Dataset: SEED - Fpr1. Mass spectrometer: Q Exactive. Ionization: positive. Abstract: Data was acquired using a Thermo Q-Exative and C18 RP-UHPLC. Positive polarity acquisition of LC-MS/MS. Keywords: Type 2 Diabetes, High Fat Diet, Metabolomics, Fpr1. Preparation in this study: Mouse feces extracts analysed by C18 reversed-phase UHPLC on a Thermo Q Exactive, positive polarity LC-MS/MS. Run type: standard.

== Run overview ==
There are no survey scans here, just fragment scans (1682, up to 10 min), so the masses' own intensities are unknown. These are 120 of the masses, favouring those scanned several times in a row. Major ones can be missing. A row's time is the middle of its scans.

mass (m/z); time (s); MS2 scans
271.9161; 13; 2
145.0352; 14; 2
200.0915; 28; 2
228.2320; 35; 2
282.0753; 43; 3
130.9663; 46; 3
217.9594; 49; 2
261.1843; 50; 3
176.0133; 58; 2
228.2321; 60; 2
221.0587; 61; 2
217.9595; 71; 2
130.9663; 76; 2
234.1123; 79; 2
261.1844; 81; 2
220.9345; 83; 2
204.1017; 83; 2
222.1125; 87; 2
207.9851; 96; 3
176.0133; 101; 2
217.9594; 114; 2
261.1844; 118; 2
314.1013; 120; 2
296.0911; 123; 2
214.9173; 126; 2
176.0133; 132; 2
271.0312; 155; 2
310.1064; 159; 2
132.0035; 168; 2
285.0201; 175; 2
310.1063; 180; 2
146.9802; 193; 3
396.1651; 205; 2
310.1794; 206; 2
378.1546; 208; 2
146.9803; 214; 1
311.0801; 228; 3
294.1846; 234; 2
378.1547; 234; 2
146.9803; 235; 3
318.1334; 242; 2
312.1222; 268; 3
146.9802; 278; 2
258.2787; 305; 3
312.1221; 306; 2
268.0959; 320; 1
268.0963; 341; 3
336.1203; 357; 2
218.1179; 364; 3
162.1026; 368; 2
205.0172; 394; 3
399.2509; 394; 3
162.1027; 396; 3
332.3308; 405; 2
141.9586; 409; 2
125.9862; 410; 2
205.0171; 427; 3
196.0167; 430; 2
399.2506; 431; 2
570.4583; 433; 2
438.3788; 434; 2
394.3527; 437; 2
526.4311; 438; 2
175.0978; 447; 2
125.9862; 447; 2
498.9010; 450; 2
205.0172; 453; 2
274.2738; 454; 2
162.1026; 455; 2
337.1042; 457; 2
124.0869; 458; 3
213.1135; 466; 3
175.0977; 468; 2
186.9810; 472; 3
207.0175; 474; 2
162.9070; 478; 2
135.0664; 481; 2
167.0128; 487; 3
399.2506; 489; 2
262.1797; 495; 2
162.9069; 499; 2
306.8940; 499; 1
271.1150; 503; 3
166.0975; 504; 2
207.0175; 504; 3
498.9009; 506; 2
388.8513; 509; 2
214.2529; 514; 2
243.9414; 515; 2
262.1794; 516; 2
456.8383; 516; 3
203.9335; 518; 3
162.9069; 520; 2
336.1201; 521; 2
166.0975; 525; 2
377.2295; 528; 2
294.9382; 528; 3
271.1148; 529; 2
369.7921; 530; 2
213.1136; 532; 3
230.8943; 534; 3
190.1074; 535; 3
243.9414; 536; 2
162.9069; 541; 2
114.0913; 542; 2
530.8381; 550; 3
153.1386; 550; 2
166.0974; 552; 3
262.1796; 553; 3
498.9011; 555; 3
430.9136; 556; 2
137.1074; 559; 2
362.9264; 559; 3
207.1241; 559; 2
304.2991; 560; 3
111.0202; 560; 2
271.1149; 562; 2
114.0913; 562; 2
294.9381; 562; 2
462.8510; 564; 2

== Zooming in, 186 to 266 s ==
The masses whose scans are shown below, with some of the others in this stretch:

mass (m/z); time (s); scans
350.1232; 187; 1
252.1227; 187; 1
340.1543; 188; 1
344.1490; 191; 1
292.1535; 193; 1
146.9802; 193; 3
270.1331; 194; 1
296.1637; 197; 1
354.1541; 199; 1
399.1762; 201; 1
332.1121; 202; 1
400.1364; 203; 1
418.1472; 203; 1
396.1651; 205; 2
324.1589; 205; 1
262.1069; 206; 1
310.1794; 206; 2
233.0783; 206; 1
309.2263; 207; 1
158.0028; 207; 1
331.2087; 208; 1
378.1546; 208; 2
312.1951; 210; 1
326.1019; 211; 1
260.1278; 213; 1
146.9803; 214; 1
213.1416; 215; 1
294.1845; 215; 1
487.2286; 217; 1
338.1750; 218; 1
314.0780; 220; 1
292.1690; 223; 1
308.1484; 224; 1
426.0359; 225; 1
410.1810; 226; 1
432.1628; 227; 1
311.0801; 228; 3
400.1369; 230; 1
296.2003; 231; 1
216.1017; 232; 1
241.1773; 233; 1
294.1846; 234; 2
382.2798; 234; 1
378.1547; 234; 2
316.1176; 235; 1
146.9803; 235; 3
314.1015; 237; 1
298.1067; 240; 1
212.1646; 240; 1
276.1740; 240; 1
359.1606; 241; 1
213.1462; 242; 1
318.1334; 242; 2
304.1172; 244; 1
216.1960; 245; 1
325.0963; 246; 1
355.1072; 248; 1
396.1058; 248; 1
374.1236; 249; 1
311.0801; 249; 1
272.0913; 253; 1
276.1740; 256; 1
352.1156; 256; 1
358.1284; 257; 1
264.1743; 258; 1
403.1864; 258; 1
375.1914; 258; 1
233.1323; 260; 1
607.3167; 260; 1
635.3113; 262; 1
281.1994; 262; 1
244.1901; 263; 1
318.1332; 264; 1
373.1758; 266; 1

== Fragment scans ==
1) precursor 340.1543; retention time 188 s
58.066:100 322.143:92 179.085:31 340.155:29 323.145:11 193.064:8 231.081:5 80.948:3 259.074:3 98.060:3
Assigned product ions: 322.143 C20H20NO3+, 193.064 C14H9O+, 179.085 C14H11+, 58.066 C3H8N+. The ion is C20H22NO4+. Estimated probability 0.97.

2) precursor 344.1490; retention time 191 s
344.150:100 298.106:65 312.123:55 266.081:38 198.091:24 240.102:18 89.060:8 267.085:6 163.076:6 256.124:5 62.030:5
Fragments: 312.123 C18H18NO4+, 298.106 C17H16NO4+. C19H22NO5+; most likely C19H21NO5 as [M+H]+. No structure assigned. Estimated probability 0.91.

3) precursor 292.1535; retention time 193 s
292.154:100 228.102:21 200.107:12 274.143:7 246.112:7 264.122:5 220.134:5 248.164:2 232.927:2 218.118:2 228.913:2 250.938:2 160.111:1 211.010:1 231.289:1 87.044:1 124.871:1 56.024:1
Assigned product ions: 274.143 C16H20NO3+, 264.122 C14H18NO4+, 246.112 C14H16NO3+, 228.102 C14H14NO2+, 220.134 C13H18NO2+, 200.107 C13H14NO+. C16H22NO4+; most likely C16H21NO4 as [M+H]+. No structure assigned. Estimated probability 0.93.

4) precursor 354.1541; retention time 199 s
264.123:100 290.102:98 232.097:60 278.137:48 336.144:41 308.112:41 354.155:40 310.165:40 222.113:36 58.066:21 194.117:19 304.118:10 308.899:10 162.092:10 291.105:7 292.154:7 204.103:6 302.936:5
Fragment formulas: 290.102 C15H16NO5+, 278.137 C15H20NO4+, 264.123 C14H18NO4+, 232.097 C13H14NO3+. C17H24NO7+; most likely C17H23NO7 as [M+H]+. No structure assigned. Estimated probability 0.85.

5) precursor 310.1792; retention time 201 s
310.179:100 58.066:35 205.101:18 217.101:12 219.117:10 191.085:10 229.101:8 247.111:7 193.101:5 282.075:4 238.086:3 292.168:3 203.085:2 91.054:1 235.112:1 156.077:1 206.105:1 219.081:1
Assigned product ions: 217.101 C17H13+, 205.101 C16H13+, 58.066 C3H8N+. The ion is C20H24NO2+. Estimated probability 1.00.

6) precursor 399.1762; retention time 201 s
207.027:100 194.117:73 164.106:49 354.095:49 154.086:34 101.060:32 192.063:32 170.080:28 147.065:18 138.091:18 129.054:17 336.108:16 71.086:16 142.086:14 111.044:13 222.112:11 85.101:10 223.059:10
No confident formula. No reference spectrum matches.

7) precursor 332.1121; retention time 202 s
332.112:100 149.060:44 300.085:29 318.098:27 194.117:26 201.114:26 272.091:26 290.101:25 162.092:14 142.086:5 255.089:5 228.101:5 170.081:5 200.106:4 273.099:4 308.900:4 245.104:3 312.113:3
Fragment formulas: 318.098 C16H16NO6+, 300.085 C16H14NO5+, 272.091 C15H14NO4+, 149.060 C9H9O2+. Best ion formula, uncertain: C17H18NO6+. Estimated probability 0.74.

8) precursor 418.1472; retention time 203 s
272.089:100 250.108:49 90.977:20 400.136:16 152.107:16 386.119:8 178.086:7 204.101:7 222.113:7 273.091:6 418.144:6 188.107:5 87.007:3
Losses from the precursor: H2O to 400.136, C6H10O4 to 272.089. Best ion formula, uncertain: C21H24NO8+. This scan alone may not settle the call. Estimated probability 0.73.

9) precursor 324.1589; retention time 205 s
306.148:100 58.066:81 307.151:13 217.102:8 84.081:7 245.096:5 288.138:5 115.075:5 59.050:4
Assigned ions: 306.148 C20H20NO2+, 217.102 C17H13+, 84.081 C5H10N+, 58.066 C3H8N+. C20H22NO3+; most likely C20H21NO3 as [M+H]+. No structure assigned. Estimated probability 0.87.

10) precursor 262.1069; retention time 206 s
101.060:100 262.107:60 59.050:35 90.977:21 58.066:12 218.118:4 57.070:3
Assigned product ions: 101.060 C5H9O2+, 59.050 C3H7O+, 58.066 C3H8N+. C14H16NO4+; most likely C14H15NO4 as [M+H]+. No structure assigned. Estimated probability 0.96. Likely class: Indoles and derivatives.
Structure candidates for C14H15NO4 [M+H]+, most likely first: PB-22 N-pentanoic acid-3-carboxyindole metabolite, O=C(O)CCCCn1cc(C(=O)O)c2ccccc21 (0.12) | COC(=O)CCCn1cc(C(=O)O)c2ccccc21 (in silico) (0.03) | other (0.85)

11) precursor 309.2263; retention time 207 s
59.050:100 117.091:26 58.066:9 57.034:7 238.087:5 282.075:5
Peaks explained: 117.091 C6H13O2+, 59.050 C3H7O+. C15H33O6+; most likely C15H32O6 as [M+H]+. No structure assigned. Estimated probability 0.98. Likely class: Organooxygen compounds.
Structure candidates for C15H32O6 [M+H]+, most likely first: PPG (5), CC(O)COC(C)COC(C)COC(C)COC(C)CO (0.28) | CC(O)COCC(C)OC(C)COCC(C)OC(C)CO (0.08) | CC(O)COC(C)COCC(C)OCC(C)OCC(C)O (0.04) | OCCCOCCCOCCCOCCCOCCCO (0.03) | other (0.57)

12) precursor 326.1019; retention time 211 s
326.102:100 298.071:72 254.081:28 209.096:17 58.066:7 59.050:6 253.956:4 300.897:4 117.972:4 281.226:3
Fragment formulas: 298.071 C16H12NO5+, 254.081 C15H12NO3+, 209.096 C15H13O+, 58.066 C3H8N+. Best ion formula, uncertain: C18H16NO5+. Estimated probability 0.61.

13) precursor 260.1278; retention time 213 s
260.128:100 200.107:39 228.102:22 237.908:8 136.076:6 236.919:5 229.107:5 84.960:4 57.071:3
Assigned ions: 228.102 C14H14NO2+, 200.107 C13H14NO+. The ion is C15H18NO3+. Estimated probability 1.00.

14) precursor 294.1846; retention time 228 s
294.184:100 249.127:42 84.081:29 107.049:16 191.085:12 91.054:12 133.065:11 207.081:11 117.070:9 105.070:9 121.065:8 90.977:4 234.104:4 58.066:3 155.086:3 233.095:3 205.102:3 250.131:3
Assigned ions: 249.127 C18H17O+, 84.081 C5H10N+. C20H24NO+; most likely C20H23NO as [M+H]+. No structure assigned. Estimated probability 0.97. Likely class: Dibenzocycloheptenes.

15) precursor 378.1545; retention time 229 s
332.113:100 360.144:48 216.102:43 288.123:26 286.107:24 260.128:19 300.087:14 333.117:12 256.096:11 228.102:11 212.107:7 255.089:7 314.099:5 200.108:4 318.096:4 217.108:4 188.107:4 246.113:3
Fragment formulas: 360.144 C19H22NO6+, 332.113 C17H18NO6+, 288.123 C16H18NO4+, 286.107 C16H16NO4+, 260.128 C15H18NO3+, 216.102 C13H14NO2+. The ion is C19H24NO7+. Estimated probability 0.99.

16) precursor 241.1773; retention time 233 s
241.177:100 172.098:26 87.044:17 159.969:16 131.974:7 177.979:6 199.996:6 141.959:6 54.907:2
No confident formula. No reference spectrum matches.

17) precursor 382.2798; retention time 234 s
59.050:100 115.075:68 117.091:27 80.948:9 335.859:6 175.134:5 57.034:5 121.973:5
C18H40NO7+; most likely C18H36O7 as [M+NH4]+. No structure assigned. Estimated probability 0.98. Likely class: Organooxygen compounds.

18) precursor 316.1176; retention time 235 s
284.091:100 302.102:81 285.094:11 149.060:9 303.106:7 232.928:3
Fragment formulas: 302.102 C16H16NO5+, 284.091 C16H14NO4+. C17H18NO5+; most likely C17H17NO5 as [M+H]+. No structure assigned. Estimated probability 0.98.

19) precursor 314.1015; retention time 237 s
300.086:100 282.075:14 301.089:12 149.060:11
Assigned product ions: 300.086 C16H14NO5+, 282.075 C16H12NO4+, 149.060 C9H9O2+. The ion is C17H16NO5+. Estimated probability 0.99.

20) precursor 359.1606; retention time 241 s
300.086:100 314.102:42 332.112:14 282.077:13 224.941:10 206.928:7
Losses from the precursor: C2H7N to 314.102, C3H9N to 300.086. Best ion formula, uncertain: C19H23N2O5+. This ion alone may not settle the call. Estimated probability 0.77.

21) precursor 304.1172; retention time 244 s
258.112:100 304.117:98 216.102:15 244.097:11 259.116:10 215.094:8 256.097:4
Assigned product ions: 258.112 C15H16NO3+, 256.097 C15H14NO3+, 244.097 C14H14NO3+, 216.102 C13H14NO2+. The ion is C16H18NO5+. Estimated probability 1.00.

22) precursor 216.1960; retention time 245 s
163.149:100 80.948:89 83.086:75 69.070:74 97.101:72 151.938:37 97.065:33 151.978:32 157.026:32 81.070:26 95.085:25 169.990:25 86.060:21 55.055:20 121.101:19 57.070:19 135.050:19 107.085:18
Fragment formulas: 163.149 C12H19+, 83.086 C6H11+, 69.070 C5H9+. The ion is C12H26NO2+. Estimated probability 0.96.
Structure candidates, most likely first: 11-amino-5-methylundecanoic acid, CC(CCCCCCN)CCCC(=O)O as [M+H]+ (0.04) | gamma-Dodecalactone, CCCCCCCCC1CCC(=O)O1 as [M+NH4]+ (0.03) | 12-Aminododecanoic acid, NCCCCCCCCCCCC(=O)O as [M+H]+ (0.03) | other (0.90)

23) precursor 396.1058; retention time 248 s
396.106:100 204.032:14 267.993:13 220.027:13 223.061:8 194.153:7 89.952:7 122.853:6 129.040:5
Best ion formula, uncertain: C19H19NNaO7+. This ion alone may not settle the call.

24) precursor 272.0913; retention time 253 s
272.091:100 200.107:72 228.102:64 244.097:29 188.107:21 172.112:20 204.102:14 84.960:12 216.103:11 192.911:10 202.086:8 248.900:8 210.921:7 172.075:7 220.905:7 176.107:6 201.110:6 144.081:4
Assigned ions: 244.097 C14H14NO3+, 228.102 C14H14NO2+, 200.107 C13H14NO+. The ion is C15H14NO4+. Estimated probability 0.99.

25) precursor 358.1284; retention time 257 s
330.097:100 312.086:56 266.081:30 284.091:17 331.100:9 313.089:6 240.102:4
Fragments: 330.097 C17H16NO6+, 312.086 C17H14NO5+. Best ion formula, uncertain: C19H20NO6+. Estimated probability 0.88.

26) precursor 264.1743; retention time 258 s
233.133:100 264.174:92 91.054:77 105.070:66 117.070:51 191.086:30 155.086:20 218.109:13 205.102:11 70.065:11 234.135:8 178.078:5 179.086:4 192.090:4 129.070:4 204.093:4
The precursor loses CH5N (methylamine) to 233.133. Diagnostic: 91.054 benzyl/tropylium. Neutral formula C19H21N ([M+H]+); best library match Nortriptyline, SMILES C1(=CCCNC)c2ccccc2CCc2ccccc21. Compound class: Benzenoids > Dibenzocycloheptenes.

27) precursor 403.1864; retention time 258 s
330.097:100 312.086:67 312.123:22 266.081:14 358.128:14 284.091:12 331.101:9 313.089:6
Losses from the precursor: C2H7N to 358.128, C3H9NO2 to 312.123. No confident formula. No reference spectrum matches.

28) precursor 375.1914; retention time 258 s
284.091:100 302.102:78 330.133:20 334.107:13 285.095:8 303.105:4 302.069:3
Losses from the precursor: C2H7N to 330.133. Fragment formulas: 330.133 C18H20NO5+, 302.102 C16H16NO5+. Best ion formula, uncertain: C20H27N2O5+. Much of the strong signal is not assigned to this ion.

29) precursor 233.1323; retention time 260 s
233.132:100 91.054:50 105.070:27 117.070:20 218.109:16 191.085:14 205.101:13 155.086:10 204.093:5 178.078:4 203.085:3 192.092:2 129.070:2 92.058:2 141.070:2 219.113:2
Assigned product ions: 191.085 C15H11+, 117.070 C9H9+, 105.070 C8H9+, 91.054 C7H7+. The ion is C18H17+. Estimated probability 1.00.

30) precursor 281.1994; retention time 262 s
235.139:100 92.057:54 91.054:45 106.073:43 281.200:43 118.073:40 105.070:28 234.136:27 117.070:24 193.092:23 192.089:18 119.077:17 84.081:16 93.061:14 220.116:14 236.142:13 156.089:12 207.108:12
Comes out with scan 26, and together they fit one molecule, C19H21N, as [M+H]+ there and [M+NH4]+ here. Going by this scan only: No confident formula. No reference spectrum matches.

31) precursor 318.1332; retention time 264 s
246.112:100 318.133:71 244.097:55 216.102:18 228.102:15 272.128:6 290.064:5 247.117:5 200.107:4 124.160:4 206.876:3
Fragments: 246.112 C14H16NO3+, 244.097 C14H14NO3+. C17H20NO5+; most likely C17H19NO5 as [M+H]+. No structure assigned. Estimated probability 0.94.

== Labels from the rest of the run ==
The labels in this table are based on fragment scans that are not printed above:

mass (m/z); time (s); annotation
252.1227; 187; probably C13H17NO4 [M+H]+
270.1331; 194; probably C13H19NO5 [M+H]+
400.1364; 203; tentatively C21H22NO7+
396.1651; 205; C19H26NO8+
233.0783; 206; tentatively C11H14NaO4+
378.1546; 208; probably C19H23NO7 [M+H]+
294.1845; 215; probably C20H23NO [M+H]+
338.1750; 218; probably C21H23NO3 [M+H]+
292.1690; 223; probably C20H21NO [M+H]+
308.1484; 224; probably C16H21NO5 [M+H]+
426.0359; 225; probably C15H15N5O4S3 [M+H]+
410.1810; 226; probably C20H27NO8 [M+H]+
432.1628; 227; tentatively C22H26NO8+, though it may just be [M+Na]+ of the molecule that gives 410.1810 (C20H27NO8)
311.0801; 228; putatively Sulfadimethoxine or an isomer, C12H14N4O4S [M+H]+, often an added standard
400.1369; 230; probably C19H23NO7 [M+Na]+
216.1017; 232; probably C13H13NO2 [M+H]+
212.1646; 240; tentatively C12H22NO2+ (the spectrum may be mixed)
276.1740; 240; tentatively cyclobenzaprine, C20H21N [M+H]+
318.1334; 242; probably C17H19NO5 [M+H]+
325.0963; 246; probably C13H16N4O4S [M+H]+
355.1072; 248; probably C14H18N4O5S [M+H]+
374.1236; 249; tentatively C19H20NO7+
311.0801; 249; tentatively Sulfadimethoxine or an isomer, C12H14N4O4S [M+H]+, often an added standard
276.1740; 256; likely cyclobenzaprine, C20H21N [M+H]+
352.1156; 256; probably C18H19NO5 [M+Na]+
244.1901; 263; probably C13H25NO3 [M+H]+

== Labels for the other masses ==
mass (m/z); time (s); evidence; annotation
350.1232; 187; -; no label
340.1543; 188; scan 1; C20H22NO4+
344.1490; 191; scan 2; probably C19H21NO5 [M+H]+
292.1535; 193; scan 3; probably C16H21NO4 [M+H]+
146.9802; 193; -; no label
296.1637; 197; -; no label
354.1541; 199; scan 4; probably C17H23NO7 [M+H]+
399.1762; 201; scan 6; no label
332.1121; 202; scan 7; tentatively C17H18NO6+
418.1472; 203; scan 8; tentatively C21H24NO8+
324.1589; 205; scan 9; probably C20H21NO3 [M+H]+
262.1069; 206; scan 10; probably C14H15NO4 [M+H]+
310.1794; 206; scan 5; C20H24NO2+
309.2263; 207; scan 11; probably C15H32O6 [M+H]+
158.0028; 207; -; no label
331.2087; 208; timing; probably [M+Na]+ of the molecule that gives 309.2263 (C15H32O6)
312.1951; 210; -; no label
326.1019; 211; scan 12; tentatively C18H16NO5+
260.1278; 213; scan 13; C15H18NO3+
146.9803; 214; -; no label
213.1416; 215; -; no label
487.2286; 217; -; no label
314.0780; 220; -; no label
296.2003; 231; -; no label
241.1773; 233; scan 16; no label
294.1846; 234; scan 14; probably C20H23NO [M+H]+
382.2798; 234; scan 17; probably C18H36O7 [M+NH4]+
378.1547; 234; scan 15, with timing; probably [M+H]+ of the molecule that gives 400.1369 (C19H23NO7)
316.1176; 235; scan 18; probably C17H17NO5 [M+H]+
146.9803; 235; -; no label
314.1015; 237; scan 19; C17H16NO5+
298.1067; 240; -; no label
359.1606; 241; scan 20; tentatively C19H23N2O5+
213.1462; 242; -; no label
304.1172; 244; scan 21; C16H18NO5+
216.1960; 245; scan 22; C12H26NO2+
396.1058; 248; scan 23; tentatively C19H19NNaO7+
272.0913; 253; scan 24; C15H14NO4+
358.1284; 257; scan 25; tentatively C19H20NO6+
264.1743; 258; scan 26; putatively Nortriptyline, C19H21N [M+H]+
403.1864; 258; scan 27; no label
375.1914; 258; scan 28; tentatively C20H27N2O5+ (the spectrum may be mixed)
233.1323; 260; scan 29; C18H17+
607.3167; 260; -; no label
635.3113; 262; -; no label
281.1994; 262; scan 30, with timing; probably [M+NH4]+ of the molecule that gives 264.1743 (putatively Nortriptyline)
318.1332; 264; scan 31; probably C17H19NO5 [M+H]+
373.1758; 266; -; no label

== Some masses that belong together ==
- At 207 s, 2 masses probably come from one molecule, C15H32O6: 309.2263 [M+H]+ and 331.2087 [M+Na]+.
- At 230 s, 2 masses probably come from one molecule, C19H23NO7: 400.1369 [M+Na]+ and 378.1547 [M+H]+.
- At 258 s, 2 masses probably come from one molecule, putatively Nortriptyline (C19H21N): 264.1743 [M+H]+ and 281.1994 [M+NH4]+.